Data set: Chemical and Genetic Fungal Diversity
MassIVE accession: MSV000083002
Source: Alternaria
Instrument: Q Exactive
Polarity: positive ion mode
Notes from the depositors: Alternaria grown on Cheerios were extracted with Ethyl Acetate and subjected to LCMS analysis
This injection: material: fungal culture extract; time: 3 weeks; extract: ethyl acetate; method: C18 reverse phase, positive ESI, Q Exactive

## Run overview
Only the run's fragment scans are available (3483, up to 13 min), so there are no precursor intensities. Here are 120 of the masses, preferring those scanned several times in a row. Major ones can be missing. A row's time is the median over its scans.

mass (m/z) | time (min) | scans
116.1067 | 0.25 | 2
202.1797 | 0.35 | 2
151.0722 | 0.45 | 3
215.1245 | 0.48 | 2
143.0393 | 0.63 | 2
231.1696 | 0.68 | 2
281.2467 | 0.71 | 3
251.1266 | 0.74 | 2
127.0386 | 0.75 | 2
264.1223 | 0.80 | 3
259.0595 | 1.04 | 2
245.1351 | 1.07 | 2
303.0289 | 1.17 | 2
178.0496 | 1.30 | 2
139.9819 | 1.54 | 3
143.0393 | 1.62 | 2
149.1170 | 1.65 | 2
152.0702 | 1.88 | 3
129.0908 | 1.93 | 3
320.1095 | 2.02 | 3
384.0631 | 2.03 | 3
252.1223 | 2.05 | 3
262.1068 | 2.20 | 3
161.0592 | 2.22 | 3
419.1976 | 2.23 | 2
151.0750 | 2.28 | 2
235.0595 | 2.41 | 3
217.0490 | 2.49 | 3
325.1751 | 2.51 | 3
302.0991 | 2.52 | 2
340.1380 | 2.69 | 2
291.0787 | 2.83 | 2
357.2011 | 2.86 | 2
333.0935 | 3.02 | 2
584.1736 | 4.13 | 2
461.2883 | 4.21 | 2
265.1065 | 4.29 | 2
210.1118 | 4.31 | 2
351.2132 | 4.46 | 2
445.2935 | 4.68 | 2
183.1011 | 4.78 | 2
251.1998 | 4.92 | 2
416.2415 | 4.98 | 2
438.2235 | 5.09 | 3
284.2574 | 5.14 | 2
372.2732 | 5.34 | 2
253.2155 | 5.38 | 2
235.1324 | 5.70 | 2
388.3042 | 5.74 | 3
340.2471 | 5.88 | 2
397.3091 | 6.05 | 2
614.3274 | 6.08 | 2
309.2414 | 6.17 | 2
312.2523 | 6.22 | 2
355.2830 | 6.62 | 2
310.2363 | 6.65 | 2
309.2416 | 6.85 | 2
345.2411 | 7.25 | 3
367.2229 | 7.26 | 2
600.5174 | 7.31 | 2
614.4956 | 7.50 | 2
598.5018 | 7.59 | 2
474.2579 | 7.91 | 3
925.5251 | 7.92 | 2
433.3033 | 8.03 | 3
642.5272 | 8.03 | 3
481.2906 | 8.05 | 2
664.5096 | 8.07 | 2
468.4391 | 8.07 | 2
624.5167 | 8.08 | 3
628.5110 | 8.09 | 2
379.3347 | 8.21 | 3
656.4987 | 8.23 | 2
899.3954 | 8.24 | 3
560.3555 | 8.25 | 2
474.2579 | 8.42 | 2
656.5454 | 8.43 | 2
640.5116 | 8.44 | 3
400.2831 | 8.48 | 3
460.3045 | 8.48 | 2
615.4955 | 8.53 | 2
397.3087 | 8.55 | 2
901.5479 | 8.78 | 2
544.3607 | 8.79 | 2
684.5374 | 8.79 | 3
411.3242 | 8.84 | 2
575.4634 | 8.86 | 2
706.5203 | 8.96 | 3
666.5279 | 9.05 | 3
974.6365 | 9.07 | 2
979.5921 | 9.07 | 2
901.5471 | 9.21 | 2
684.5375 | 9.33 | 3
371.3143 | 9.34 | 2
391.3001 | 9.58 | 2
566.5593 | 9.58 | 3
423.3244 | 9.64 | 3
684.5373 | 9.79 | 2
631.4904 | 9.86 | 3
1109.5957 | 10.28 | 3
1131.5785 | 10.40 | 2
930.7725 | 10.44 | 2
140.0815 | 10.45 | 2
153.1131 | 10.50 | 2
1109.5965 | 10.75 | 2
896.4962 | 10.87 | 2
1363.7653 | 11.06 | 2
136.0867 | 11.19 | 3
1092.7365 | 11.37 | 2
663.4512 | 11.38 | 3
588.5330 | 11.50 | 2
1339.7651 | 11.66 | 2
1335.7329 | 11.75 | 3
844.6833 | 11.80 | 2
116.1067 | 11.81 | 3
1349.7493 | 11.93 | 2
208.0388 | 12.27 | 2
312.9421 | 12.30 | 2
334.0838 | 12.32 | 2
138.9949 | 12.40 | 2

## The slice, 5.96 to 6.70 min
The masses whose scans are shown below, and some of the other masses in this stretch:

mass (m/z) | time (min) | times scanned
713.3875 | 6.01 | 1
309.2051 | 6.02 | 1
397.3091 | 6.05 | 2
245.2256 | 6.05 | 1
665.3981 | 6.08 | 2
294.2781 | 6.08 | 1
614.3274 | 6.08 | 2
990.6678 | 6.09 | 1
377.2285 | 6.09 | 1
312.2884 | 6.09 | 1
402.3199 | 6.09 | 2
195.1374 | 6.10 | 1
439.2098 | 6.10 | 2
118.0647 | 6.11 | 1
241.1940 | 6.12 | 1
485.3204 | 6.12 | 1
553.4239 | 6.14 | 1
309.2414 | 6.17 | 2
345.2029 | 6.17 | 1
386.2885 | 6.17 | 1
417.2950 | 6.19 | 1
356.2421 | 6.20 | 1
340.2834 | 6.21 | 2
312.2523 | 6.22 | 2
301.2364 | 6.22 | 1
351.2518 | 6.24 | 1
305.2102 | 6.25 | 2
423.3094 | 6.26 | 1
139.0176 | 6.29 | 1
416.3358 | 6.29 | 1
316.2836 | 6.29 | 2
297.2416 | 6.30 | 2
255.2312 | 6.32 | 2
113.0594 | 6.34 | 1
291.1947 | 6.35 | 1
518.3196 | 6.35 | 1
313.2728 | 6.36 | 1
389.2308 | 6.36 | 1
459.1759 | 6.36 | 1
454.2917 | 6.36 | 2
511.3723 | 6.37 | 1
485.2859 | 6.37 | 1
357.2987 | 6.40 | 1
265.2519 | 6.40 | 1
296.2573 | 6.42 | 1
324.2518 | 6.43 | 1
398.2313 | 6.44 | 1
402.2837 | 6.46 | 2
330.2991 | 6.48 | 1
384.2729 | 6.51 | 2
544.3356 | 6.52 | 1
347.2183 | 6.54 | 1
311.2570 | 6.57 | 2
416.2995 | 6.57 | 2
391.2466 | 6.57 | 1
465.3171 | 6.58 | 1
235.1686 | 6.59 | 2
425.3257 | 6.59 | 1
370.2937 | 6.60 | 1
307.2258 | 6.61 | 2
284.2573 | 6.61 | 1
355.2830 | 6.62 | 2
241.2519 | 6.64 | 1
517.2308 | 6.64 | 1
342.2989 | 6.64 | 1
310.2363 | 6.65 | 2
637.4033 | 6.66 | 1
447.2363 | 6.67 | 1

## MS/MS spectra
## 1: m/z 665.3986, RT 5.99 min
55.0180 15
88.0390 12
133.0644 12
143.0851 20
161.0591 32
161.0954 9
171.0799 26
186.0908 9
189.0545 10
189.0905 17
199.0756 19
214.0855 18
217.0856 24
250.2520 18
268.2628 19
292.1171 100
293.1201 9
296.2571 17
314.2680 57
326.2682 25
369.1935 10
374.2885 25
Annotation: Formula candidates: C35H57N2O10+, score 0.50. If C35H57N2O10+: assigned ions: 374.2885 C20H40NO5+, 326.2682 C19H36NO3+, 314.2680 C18H36NO3+, 296.2571 C18H34NO2+, 292.1171 C15H18NO5+, 268.2628 C17H34NO+, 250.2520 C17H32N+, 217.0856 C13H13O3+, 214.0855 C13H12NO2+, 199.0756 C13H11O2+, 189.0905 C12H13O2+, 189.0545 C11H9O3+, 186.0908 C12H12NO+, 171.0799 C12H11O+, 161.0954 C11H13O+, 161.0591 C10H9O2+, 143.0851 C11H11+, 133.0644 C9H9O+, 88.0390 C3H6NO2+, 55.0180 C3H3O+.

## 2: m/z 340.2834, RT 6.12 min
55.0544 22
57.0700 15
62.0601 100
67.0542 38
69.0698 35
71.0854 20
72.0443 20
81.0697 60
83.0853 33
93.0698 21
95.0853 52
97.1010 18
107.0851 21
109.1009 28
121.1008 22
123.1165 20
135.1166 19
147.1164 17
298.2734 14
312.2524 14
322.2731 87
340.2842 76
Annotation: Tentatively the lipid NAE 18:2;O (C20H37NO3, [M+H]+). (p = 0.54).
Peaks: 55.0544 C4H7+ | 57.0700 C4H9+ | 62.0601 C2H8NO+ | 67.0542 C5H7+ | 69.0698 C5H9+ | 71.0854 C5H11+ | 72.0443 C3H6NO+ | 81.0697 C6H9+ | 83.0853 C6H11+ | 93.0698 C7H9+ | 95.0853 C7H11+ | 97.1010 C7H13+ | 107.0851 C8H11+ | 109.1009 C8H13+ | 123.1165 C9H15+ | 135.1166 C10H15+ | 147.1164 C11H15+ | 298.2734 C18H36NO2+ loss of C2H2O | 312.2524 C18H34NO3+ loss of C2H4 | 322.2731 C20H36NO2+ loss of H2O | 340.2842 C20H38NO3+ (precursor)

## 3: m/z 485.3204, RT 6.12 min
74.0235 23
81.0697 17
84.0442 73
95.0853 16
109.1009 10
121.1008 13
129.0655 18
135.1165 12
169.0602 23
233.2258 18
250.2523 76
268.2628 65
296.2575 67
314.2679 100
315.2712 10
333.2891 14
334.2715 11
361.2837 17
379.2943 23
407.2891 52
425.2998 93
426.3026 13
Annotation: Ion formula probably C25H45N2O7+. (p = 0.83).
Peaks: 74.0235 C2H4NO2+ | 81.0697 C6H9+ | 84.0442 C4H6NO+ | 95.0853 C7H11+ | 109.1009 C8H13+ | 129.0655 C5H9N2O2+ | 135.1165 C10H15+ | 169.0602 C7H9N2O3+ | 233.2258 C17H29+ | 250.2523 C17H32N+ | 268.2628 C17H34NO+ | 296.2575 C18H34NO2+ loss of C7H11NO5 | 314.2679 C18H36NO3+ loss of C7H9NO4 | 333.2891 C21H37N2O+ loss of C4H8O6 | 361.2837 C22H37N2O2+ loss of C3H8O5 | 379.2943 C22H39N2O3+ loss of C3H6O4 | 407.2891 C23H39N2O4+ loss of C2H6O3 | 425.2998 C23H41N2O5+ loss of C2H4O2

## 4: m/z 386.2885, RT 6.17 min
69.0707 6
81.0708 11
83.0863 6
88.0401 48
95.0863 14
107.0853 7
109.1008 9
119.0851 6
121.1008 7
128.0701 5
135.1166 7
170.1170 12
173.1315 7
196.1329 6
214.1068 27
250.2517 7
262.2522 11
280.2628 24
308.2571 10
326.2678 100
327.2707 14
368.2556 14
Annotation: Ion C21H40NO5+, likely [M+H]+ of C21H39NO5; structure open. (p = 0.90).
Peaks: 107.0853 C8H11+ | 109.1008 C8H13+ | 119.0851 C9H11+ | 128.0701 C6H10NO2+ | 135.1166 C10H15+ | 170.1170 C9H16NO2+ | 173.1315 C13H17+ | 196.1329 C11H18NO2+ loss of C10H22O3 | 214.1068 C10H16NO4+ loss of C11H24O | 250.2517 C17H32N+ loss of C4H8O5 | 262.2522 C18H32N+ loss of C3H8O5 | 280.2628 C18H34NO+ loss of C3H6O4 | 308.2571 C19H34NO2+ loss of C2H6O3 | 326.2678 C19H36NO3+ loss of C2H4O2 | 368.2556 C21H36O5+•

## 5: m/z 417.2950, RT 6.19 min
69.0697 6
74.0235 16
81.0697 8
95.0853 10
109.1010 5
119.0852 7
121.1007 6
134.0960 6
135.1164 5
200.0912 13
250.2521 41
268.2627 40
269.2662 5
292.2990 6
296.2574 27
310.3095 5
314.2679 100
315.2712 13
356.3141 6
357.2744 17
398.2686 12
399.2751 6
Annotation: Mass differences fit C2H4O2 to 357.2744. Small ions: 135.1164 C10H15+, 134.0960 C9H12N+, 119.0852 C9H11+, 95.0853 C7H11+, 81.0697 C6H9+, 74.0235 C2H4NO2+, 69.0697 C5H9+. Formula candidates: C21H41N2O6+, score 0.34.

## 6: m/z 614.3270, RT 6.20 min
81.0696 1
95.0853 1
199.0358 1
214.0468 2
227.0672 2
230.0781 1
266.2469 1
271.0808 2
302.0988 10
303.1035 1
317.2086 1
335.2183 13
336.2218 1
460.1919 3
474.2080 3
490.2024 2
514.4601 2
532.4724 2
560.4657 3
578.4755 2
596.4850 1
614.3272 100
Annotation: Small ions: 95.0853 C7H11+, 81.0696 C6H9+.

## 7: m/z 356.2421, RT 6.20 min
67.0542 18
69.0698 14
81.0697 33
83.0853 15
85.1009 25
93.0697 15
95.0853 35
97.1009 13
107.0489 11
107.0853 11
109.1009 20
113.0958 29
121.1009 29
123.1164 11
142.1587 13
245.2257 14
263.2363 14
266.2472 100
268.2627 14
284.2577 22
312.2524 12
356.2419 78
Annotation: Ion C19H34NO5+, likely [M+H]+ of C19H33NO5; structure open. (p = 0.70).
Peaks: 67.0542 C5H7+ | 69.0698 C5H9+ | 81.0697 C6H9+ | 83.0853 C6H11+ | 85.1009 C6H13+ | 93.0697 C7H9+ | 95.0853 C7H11+ | 97.1009 C7H13+ | 107.0489 C7H7O+ | 107.0853 C8H11+ | 109.1009 C8H13+ | 113.0958 C7H13O+ | 123.1164 C9H15+ | 142.1587 C9H20N+ | 245.2257 C18H29+ loss of CH5NO5 | 263.2363 C18H31O+ loss of CH3NO4 | 266.2472 C17H32NO+ loss of C2H2O4 | 268.2627 C17H34NO+ loss of C2O4 | 284.2577 C17H34NO2+ loss of C2O3 | 312.2524 C18H34NO3+ loss of CO2 | 356.2419 C19H34NO5+ (precursor)

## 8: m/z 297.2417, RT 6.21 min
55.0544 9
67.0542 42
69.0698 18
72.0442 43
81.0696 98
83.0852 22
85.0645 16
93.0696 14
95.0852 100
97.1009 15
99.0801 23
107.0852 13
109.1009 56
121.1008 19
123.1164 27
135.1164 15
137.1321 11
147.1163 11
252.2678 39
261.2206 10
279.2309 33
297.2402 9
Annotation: Tentatively the lipid FA 18:1;O2 (C18H34O4, [M+H-H2O]+). (p = 0.54).
Peaks: 55.0544 C4H7+ | 67.0542 C5H7+ | 69.0698 C5H9+ | 81.0696 C6H9+ | 83.0852 C6H11+ | 85.0645 C5H9O+ | 93.0696 C7H9+ | 95.0852 C7H11+ | 97.1009 C7H13+ | 99.0801 C6H11O+ loss of C12H22O2 | 107.0852 C8H11+ loss of C10H22O3 | 109.1009 C8H13+ loss of C10H20O3 | 123.1164 C9H15+ loss of C9H18O3 | 135.1164 C10H15+ loss of C8H18O3 | 137.1321 C10H17+ loss of C8H16O3 | 147.1163 C11H15+ | 261.2206 C18H29O+ loss of 2 H2O | 279.2309 C18H31O2+ loss of H2O | 297.2402 C18H33O3+ (precursor)

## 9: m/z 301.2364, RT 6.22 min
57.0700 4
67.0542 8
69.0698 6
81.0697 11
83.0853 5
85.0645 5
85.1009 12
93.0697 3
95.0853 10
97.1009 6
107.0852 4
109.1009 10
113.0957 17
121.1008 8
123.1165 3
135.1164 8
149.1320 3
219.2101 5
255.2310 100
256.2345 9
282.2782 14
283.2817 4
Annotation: Ion C17H33O4+, likely [M+H]+ of C17H32O4; structure open. (p = 0.94).
Peaks: 57.0700 C4H9+ | 67.0542 C5H7+ | 69.0698 C5H9+ | 81.0697 C6H9+ | 83.0853 C6H11+ | 85.0645 C5H9O+ | 85.1009 C6H13+ | 95.0853 C7H11+ | 97.1009 C7H13+ | 107.0852 C8H11+ | 109.1009 C8H13+ loss of C9H20O4 | 113.0957 C7H13O+ loss of C10H20O3 | 135.1164 C10H15+ | 219.2101 C16H27+ | 255.2310 C16H31O2+ loss of CH2O2

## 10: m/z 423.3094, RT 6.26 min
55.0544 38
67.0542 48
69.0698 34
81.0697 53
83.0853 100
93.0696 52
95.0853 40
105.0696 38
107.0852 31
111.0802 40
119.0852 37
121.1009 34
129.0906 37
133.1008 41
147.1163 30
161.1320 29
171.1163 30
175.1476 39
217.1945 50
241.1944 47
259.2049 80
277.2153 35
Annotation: Ion C25H43O5+, likely [M+H]+ of C25H42O5; structure open. (p = 0.82).
Peaks: 55.0544 C4H7+ | 67.0542 C5H7+ | 69.0698 C5H9+ | 81.0697 C6H9+ | 83.0853 C6H11+ | 93.0696 C7H9+ | 95.0853 C7H11+ | 105.0696 C8H9+ | 107.0852 C8H11+ | 111.0802 C7H11O+ | 119.0852 C9H11+ | 129.0906 C7H13O2+ | 133.1008 C10H13+ | 147.1163 C11H15+ | 161.1320 C12H17+ | 171.1163 C13H15+ | 175.1476 C13H19+ | 217.1945 C16H25+ | 259.2049 C18H27O+ loss of C7H16O4 | 277.2153 C18H29O2+ loss of C7H14O3

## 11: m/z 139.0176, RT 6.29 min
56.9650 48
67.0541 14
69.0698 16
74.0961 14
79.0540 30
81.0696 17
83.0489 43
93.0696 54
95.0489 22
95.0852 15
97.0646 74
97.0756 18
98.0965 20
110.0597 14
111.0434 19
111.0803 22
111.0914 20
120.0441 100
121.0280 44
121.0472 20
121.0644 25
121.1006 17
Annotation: Reads as calcium adduct ion (CaC4H7N2O+). This scan alone may not settle the call. (p = 0.77)

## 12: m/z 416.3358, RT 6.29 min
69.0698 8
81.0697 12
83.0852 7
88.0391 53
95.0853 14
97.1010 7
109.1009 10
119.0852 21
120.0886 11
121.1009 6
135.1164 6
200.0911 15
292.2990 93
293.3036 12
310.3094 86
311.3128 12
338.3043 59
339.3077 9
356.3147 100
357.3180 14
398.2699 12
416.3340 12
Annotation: Ion C23H46NO5+, likely [M+H]+ of C23H45NO5; structure open. (p = 0.77).
Peaks: 69.0698 C5H9+ | 81.0697 C6H9+ | 83.0852 C6H11+ | 88.0391 C3H6NO2+ | 95.0853 C7H11+ | 97.1010 C7H13+ | 109.1009 C8H13+ | 119.0852 C9H11+ | 135.1164 C10H15+ | 200.0911 C9H14NO4+ | 292.2990 C20H38N+ loss of C3H8O5 | 310.3094 C20H40NO+ loss of C3H6O4 | 338.3043 C21H40NO2+ loss of C2H6O3 | 356.3147 C21H42NO3+ loss of C2H4O2 | 416.3340 C23H46NO5+ (precursor)

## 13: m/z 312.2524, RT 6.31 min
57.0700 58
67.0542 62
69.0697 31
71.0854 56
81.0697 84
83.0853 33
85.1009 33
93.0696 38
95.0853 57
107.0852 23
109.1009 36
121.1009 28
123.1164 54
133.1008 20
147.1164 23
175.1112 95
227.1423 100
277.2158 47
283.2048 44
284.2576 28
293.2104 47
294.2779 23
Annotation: Composition C18H34NO3+; not identified further. (p = 0.99).
Peaks: 57.0700 C4H9+ | 67.0542 C5H7+ | 69.0697 C5H9+ | 71.0854 C5H11+ | 81.0697 C6H9+ | 83.0853 C6H11+ | 85.1009 C6H13+ | 93.0696 C7H9+ | 95.0853 C7H11+ | 107.0852 C8H11+ | 109.1009 C8H13+ | 123.1164 C9H15+ loss of C9H19NO3 | 133.1008 C10H13+ | 147.1164 C11H15+ | 277.2158 C18H29O2+ loss of H2O + NH3 | 284.2576 C17H34NO2+ loss of CO

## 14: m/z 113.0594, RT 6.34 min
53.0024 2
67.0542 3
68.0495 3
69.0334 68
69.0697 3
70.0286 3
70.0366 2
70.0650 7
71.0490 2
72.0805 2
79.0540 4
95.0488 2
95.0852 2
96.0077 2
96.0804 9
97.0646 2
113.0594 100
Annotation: Small ions: 79.0540 C6H7+, 69.0334 C4H5O+.

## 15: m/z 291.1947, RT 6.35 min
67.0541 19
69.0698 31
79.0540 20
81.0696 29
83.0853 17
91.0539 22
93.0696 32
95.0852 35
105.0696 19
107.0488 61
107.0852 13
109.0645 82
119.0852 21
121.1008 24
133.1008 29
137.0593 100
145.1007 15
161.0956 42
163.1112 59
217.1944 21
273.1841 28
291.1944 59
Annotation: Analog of Normethandrone (CC1(O)CCC2C3CCC4=CC(=O)CCC4C3CCC21C); mass difference +1.9793, +O -CH2. (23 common, 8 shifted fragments) Formula C18H26O3, [M+H]+. Treat the relationship as a lead only.
Peaks: 67.0541 C5H7+ | 69.0698 C5H9+ | 79.0540 C6H7+ | 81.0696 C6H9+ | 91.0539 C7H7+ | 93.0696 C7H9+ loss of C11H18O3 | 95.0852 C7H11+ loss of C11H16O3 | 105.0696 C8H9+ loss of C10H18O3 | 107.0488 C7H7O+ loss of C11H20O2 | 107.0852 C8H11+ loss of C10H16O3 | 109.0645 C7H9O+ loss of C11H18O2 | 119.0852 C9H11+ loss of C9H16O3 | 133.1008 C10H13+ loss of C8H14O3 | 137.0593 C8H9O2+ loss of C10H18O | 145.1007 C11H13+ loss of C7H14O3 | 161.0956 C11H13O+ loss of C7H14O2 | 163.1112 C11H15O+ loss of C7H12O2 | 273.1841 C18H25O2+ loss of H2O | 291.1944 C18H27O3+ (precursor)

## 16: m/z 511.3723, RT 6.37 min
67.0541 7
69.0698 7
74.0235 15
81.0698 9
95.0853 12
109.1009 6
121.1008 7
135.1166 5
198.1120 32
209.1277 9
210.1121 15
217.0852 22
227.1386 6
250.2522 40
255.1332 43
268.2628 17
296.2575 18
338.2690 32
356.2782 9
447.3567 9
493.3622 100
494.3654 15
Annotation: Ion C28H51N2O6+, likely [M+H]+ of C28H50N2O6; structure open. (p = 0.85).
Peaks: 67.0541 C5H7+ | 69.0698 C5H9+ | 74.0235 C2H4NO2+ | 81.0698 C6H9+ | 95.0853 C7H11+ | 109.1009 C8H13+ | 135.1166 C10H15+ | 198.1120 C10H16NO3+ | 209.1277 C11H17N2O2+ | 210.1121 C11H16NO3+ | 217.0852 C13H13O3+ | 227.1386 C11H19N2O3+ | 250.2522 C17H32N+ | 255.1332 C12H19N2O4+ | 268.2628 C17H34NO+ | 296.2575 C18H34NO2+ | 338.2690 C20H36NO3+ loss of C8H15NO3 | 356.2782 C20H38NO4+ loss of C8H13NO2 | 447.3567 C27H47N2O3+ loss of CH2O2 + H2O | 493.3622 C28H49N2O5+ loss of H2O

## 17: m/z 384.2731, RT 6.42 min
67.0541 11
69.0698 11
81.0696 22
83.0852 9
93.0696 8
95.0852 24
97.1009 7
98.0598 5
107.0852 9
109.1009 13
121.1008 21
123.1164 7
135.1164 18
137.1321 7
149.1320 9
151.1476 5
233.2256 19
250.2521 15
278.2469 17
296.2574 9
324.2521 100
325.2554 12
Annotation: Ion C21H38NO5+, likely [M+H]+ of C21H37NO5; structure open. (p = 0.80). Likely class: Carboxylic acids and derivatives.
Peaks: 67.0541 C5H7+ | 69.0698 C5H9+ | 81.0696 C6H9+ | 83.0852 C6H11+ | 93.0696 C7H9+ | 95.0852 C7H11+ | 97.1009 C7H13+ | 98.0598 C5H8NO+ | 107.0852 C8H11+ | 109.1009 C8H13+ | 123.1164 C9H15+ | 135.1164 C10H15+ | 137.1321 C10H17+ | 149.1320 C11H17+ | 151.1476 C11H19+ | 233.2256 C17H29+ loss of C4H9NO5 | 250.2521 C17H32N+ loss of C4H6O5 | 278.2469 C18H32NO+ loss of C3H6O4 | 296.2574 C18H34NO2+ loss of C3H4O3 | 324.2521 C19H34NO3+ loss of C2H4O2

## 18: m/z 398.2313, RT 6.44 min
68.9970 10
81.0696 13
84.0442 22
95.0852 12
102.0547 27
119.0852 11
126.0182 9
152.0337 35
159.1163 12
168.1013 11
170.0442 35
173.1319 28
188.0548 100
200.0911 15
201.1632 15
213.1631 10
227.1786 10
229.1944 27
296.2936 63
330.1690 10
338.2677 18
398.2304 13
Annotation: Ion C24H32NO4+, likely [M+H]+ of C24H31NO4; structure open. (p = 0.90). Likely class: Pyrrolines.
Peaks: 68.9970 C3HO2+ | 81.0696 C6H9+ | 84.0442 C4H6NO+ | 95.0852 C7H11+ | 102.0547 C4H8NO2+ | 119.0852 C9H11+ | 126.0182 C5H4NO3+ | 152.0337 C7H6NO3+ | 159.1163 C12H15+ | 168.1013 C9H14NO2+ | 170.0442 C7H8NO4+ | 173.1319 C13H17+ | 200.0911 C9H14NO4+ loss of C15H18 | 201.1632 C15H21+ loss of C9H11NO4 | 213.1631 C16H21+ loss of C8H11NO4 | 227.1786 C17H23+ loss of C7H9NO4 | 229.1944 C17H25+ loss of C7H7NO4 | 330.1690 C19H24NO4+ loss of C5H8 | 398.2304 C24H32NO4+ (precursor)
Structure candidates for C24H31NO4 [M+H]+, most likely first: Altercrasin E, CC=CC1C=C2C=CC3CC(C)CCC3C2(C)C(=O)C12C(=O)NC(C(C)O)C2=O, p=15% | CC=CC=CC1C=CC2CC(C)C=CC2C1(C)C(O)=C1C(=O)NC(C(C)O)C1=O (in silico), p=10% | other, p=75%

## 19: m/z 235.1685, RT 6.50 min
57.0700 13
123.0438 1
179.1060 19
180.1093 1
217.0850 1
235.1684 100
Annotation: [M+H]+ of C15H22O2, probably 3,5-Ditert-butyl-4-hydroxybenzaldehyde, CC(C)(C)c1cc(C=O)cc(C(C)(C)C)c1O. (p = 0.88).
Peaks: 57.0700 C4H9+ (piece *C(C)(C)C) | 179.1060 C11H15O2+ (piece *c1cc(C=O)cc(C(C)(C)C)c1O) | 235.1684 C15H23O2+ (precursor)
Structure candidates for C15H22O2 [M+H]+, most likely first: 3,5-Ditert-butyl-4-hydroxybenzaldehyde, CC(C)(C)c1cc(C=O)cc(C(C)(C)C)c1O, p=88% | 3,5-Di-tert-butylsalicylaldehyde, CC(C)(C)c1cc(C=O)c(O)c(C(C)(C)C)c1, p=6% | other, p=6%

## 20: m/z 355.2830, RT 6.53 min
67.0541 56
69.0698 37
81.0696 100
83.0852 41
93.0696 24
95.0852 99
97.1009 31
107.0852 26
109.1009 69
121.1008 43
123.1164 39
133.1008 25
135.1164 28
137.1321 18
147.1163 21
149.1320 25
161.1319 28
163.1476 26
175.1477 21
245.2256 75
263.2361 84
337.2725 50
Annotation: Ion C21H39O4+, likely [M+H]+ of C21H38O4; structure open. (p = 0.97).
Peaks: 67.0541 C5H7+ | 69.0698 C5H9+ | 81.0696 C6H9+ | 83.0852 C6H11+ | 93.0696 C7H9+ | 95.0852 C7H11+ | 97.1009 C7H13+ | 107.0852 C8H11+ | 109.1009 C8H13+ | 123.1164 C9H15+ | 133.1008 C10H13+ | 135.1164 C10H15+ | 137.1321 C10H17+ | 147.1163 C11H15+ | 149.1320 C11H17+ | 161.1319 C12H17+ | 163.1476 C12H19+ loss of C9H20O4 | 175.1477 C13H19+ | 245.2256 C18H29+ | 263.2361 C18H31O+ loss of C3H8O3 | 337.2725 C21H37O3+ loss of H2O

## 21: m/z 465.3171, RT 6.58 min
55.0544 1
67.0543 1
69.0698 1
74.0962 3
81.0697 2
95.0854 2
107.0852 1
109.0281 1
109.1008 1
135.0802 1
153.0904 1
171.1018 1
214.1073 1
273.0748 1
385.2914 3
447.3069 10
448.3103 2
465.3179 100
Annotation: Mass differences fit H2O to 447.3069. Small ions: 135.0802 C9H11O+, 109.1008 C8H13+, 109.0281 C6H5O2+, 107.0852 C8H11+, 95.0854 C7H11+, 81.0697 C6H9+, 74.0962 C4H12N+, 69.0698 C5H9+, 67.0543 C5H7+, 55.0544 C4H7+.

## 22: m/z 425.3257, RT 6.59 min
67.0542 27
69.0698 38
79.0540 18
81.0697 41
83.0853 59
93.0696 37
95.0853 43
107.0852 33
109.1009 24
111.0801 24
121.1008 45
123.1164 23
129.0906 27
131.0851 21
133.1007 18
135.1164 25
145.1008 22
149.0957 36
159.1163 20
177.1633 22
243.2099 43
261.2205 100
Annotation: Formula candidates: C25H45O5+, score 0.62. The first would be C25H44O5 as [M+H]+. If C25H45O5+: assigned ions: 261.2205 C18H29O+, 177.1633 C13H21+, 159.1163 C12H15+, 149.0957 C10H13O+, 145.1008 C11H13+, 135.1164 C10H15+, 133.1007 C10H13+, 131.0851 C10H11+, 129.0906 C7H13O2+, 123.1164 C9H15+, 111.0801 C7H11O+, 109.1009 C8H13+, 107.0852 C8H11+, 95.0853 C7H11+, 93.0696 C7H9+, 83.0853 C6H11+, 81.0697 C6H9+, 79.0540 C6H7+, 69.0698 C5H9+, 67.0542 C5H7+. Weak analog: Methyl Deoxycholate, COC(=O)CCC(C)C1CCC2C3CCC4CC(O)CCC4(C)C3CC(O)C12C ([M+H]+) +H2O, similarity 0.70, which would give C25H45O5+.

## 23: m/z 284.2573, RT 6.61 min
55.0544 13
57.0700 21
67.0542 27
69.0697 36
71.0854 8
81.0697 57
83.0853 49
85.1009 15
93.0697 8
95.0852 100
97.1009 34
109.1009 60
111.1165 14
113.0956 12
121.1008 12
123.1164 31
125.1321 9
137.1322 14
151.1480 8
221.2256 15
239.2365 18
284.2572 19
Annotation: Composition C17H34NO2+; not identified further. This scan alone may not settle the call. (p = 0.93).
Peaks: 55.0544 C4H7+ | 57.0700 C4H9+ | 67.0542 C5H7+ | 69.0697 C5H9+ | 71.0854 C5H11+ | 81.0697 C6H9+ | 83.0853 C6H11+ | 85.1009 C6H13+ loss of C11H21NO2 | 93.0697 C7H9+ | 95.0852 C7H11+ loss of C10H23NO2 | 97.1009 C7H13+ loss of C10H21NO2 | 109.1009 C8H13+ loss of C9H21NO2 | 111.1165 C8H15+ loss of C9H19NO2 | 113.0956 C7H13O+ loss of C10H21NO | 123.1164 C9H15+ loss of C8H19NO2 | 125.1321 C9H17+ loss of C8H17NO2 | 137.1322 C10H17+ loss of C7H17NO2 | 151.1480 C11H19+ loss of C6H15NO2 | 221.2256 C16H29+ loss of CH5NO2 | 239.2365 C16H31O+ loss of CH3NO | 284.2572 C17H34NO2+ (precursor)

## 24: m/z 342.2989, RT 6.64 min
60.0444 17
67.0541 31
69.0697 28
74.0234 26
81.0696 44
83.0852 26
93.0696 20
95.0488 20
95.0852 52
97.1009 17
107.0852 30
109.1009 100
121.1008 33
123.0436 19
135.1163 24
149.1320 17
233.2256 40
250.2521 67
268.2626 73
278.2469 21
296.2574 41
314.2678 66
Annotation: Ion C20H40NO3+, likely [M+H]+ of C20H39NO3; structure open. (p = 0.80).
Peaks: 60.0444 C2H6NO+ | 67.0541 C5H7+ | 69.0697 C5H9+ | 74.0234 C2H4NO2+ | 81.0696 C6H9+ | 83.0852 C6H11+ | 93.0696 C7H9+ | 95.0488 C6H7O+ | 95.0852 C7H11+ | 97.1009 C7H13+ | 107.0852 C8H11+ | 109.1009 C8H13+ | 123.0436 C7H7O2+ | 135.1163 C10H15+ | 149.1320 C11H17+ | 233.2256 C17H29+ | 250.2521 C17H32N+ loss of C3H8O3 | 268.2626 C17H34NO+ loss of C3H6O2 | 278.2469 C18H32NO+ | 296.2574 C18H34NO2+ loss of C2H6O | 314.2678 C18H36NO3+ loss of C2H4

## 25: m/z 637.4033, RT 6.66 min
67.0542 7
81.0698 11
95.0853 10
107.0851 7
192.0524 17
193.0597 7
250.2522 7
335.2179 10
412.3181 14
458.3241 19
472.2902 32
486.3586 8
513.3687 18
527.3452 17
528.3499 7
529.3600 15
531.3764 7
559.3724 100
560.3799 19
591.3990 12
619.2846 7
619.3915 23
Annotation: Ion formula probably C34H57N2O9+. (p = 0.50).
Peaks: 67.0542 C5H7+ | 81.0698 C6H9+ | 95.0853 C7H11+ | 107.0851 C8H11+ | 192.0524 C9H8N2O3+• | 193.0597 C9H9N2O3+ | 250.2522 C17H32N+ | 335.2179 C15H31N2O6+ | 458.3241 C28H44NO4+ loss of C6H13NO5 | 472.2902 C24H42NO8+ loss of C10H15NO | 513.3687 C31H49N2O4+ loss of C3H8O5 | 527.3452 C31H47N2O5+ | 529.3600 C28H51NO8+• | 531.3764 C31H51N2O5+ loss of C3H6O4 | 559.3724 C32H51N2O6+ loss of C2H6O3 | 560.3799 C32H52N2O6+• | 591.3990 C33H55N2O7+ loss of CH2O2 | 619.3915 C34H55N2O8+ loss of H2O

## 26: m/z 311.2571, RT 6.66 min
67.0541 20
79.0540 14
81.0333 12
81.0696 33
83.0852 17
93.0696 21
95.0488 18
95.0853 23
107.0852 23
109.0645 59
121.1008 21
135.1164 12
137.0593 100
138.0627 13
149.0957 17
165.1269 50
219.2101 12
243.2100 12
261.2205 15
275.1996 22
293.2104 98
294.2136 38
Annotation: Ion C19H35O3+, likely [M+H]+ of C19H34O3; structure open. (p = 0.85).
Peaks: 67.0541 C5H7+ | 79.0540 C6H7+ | 81.0333 C5H5O+ | 81.0696 C6H9+ | 83.0852 C6H11+ | 93.0696 C7H9+ | 95.0488 C6H7O+ | 95.0853 C7H11+ | 107.0852 C8H11+ | 109.0645 C7H9O+ | 135.1164 C10H15+ loss of C9H20O3 | 137.0593 C8H9O2+ | 149.0957 C10H13O+ | 165.1269 C11H17O+ loss of C8H18O2 | 219.2101 C16H27+ loss of C3H8O3 | 243.2100 C18H27+ | 261.2205 C18H29O+

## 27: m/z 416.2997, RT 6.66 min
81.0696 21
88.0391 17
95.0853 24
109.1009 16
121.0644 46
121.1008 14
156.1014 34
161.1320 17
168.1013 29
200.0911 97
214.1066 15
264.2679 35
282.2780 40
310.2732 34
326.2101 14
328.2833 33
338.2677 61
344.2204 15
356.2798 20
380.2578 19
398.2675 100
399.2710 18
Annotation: Ion C22H42NO6+, likely [M+H]+ of C22H41NO6; structure open. This scan alone may not settle the call. (p = 0.83).
Peaks: 81.0696 C6H9+ | 88.0391 C3H6NO2+ | 95.0853 C7H11+ | 109.1009 C8H13+ | 121.0644 C8H9O+ | 156.1014 C8H14NO2+ | 161.1320 C12H17+ | 168.1013 C9H14NO2+ | 200.0911 C9H14NO4+ | 214.1066 C10H16NO4+ | 264.2679 C18H34N+ loss of C4H8O6 | 282.2780 C18H36NO+ loss of C4H6O5 | 310.2732 C19H36NO2+ loss of C3H6O4 | 328.2833 C19H38NO3+ loss of C3H4O3 | 338.2677 C20H36NO3+ loss of C2H6O3 | 356.2798 C20H38NO4+ loss of C2H4O2

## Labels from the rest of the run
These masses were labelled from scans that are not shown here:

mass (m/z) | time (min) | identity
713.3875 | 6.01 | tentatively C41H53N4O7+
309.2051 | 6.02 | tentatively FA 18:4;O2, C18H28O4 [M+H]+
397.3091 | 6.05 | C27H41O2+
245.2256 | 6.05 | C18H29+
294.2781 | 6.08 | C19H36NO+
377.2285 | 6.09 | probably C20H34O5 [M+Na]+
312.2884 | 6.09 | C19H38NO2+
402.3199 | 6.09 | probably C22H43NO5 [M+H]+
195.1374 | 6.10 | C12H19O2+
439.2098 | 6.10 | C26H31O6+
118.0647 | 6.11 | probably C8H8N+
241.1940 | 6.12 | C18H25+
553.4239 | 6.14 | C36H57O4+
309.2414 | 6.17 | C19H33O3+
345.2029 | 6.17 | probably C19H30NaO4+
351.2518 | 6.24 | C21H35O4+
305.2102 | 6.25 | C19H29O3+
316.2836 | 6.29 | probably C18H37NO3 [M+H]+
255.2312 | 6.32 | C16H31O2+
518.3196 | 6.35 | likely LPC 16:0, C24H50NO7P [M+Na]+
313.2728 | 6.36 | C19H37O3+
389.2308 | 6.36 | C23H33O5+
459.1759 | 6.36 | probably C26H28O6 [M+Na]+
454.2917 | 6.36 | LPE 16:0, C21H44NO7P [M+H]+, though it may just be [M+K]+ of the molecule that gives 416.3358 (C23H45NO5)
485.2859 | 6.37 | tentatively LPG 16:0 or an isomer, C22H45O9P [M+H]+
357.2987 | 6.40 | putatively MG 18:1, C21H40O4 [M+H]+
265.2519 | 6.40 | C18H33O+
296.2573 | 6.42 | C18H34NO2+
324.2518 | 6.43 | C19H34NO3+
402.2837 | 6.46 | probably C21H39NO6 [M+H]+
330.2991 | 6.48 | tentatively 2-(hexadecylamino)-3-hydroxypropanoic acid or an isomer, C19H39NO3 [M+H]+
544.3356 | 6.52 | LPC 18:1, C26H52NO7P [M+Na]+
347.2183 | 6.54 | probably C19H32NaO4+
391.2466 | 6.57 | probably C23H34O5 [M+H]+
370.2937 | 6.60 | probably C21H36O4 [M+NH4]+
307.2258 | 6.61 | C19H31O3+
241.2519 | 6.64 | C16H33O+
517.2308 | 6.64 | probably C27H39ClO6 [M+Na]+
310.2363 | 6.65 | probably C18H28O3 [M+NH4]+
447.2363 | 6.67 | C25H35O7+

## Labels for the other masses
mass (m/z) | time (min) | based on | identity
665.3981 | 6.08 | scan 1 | unlabelled
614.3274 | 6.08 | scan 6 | unlabelled
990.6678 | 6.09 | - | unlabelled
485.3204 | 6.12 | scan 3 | tentatively C25H45N2O7+
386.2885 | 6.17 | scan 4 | probably C21H39NO5 [M+H]+
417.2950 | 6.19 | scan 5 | unlabelled
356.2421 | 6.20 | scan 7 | probably C19H33NO5 [M+H]+
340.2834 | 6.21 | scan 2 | tentatively NAE 18:2;O, C20H37NO3 [M+H]+
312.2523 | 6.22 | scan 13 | C18H34NO3+
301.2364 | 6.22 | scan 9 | probably C17H32O4 [M+H]+
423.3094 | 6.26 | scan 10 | probably C25H42O5 [M+H]+
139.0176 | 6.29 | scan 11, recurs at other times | probably a calcium adduct ion (perhaps background, or a peak's tail)
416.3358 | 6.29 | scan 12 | probably C23H45NO5 [M+H]+
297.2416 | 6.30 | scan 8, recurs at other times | tentatively FA 18:1;O2, C18H34O4 [M+H-H2O]+ (perhaps background, or a peak's tail)
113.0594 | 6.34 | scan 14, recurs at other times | unlabelled (perhaps background, or a peak's tail)
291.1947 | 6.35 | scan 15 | probably C18H26O3 [M+H]+
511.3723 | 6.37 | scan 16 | probably C28H50N2O6 [M+H]+
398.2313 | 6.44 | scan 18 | probably C24H31NO4 [M+H]+
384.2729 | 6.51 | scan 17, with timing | probably [M+H-H2O]+ of the molecule that gives 402.2837 (C21H39NO6)
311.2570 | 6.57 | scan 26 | probably C19H34O3 [M+H]+
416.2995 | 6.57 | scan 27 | probably C22H41NO6 [M+H]+
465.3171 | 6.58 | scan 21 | unlabelled
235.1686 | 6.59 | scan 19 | likely 3,5-Ditert-butyl-4-hydroxybenzaldehyde, C15H22O2 [M+H]+, usually a lab contaminant
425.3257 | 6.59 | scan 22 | unlabelled
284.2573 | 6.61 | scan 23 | probably C17H34NO2+
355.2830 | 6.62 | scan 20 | probably C21H38O4 [M+H]+
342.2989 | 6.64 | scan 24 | probably C20H39NO3 [M+H]+
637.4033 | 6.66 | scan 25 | tentatively C34H57N2O9+

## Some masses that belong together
- At 6.46 min, 2 masses probably come from one molecule, C21H39NO6: 402.2837 [M+H]+ and 384.2729 [M+H-H2O]+.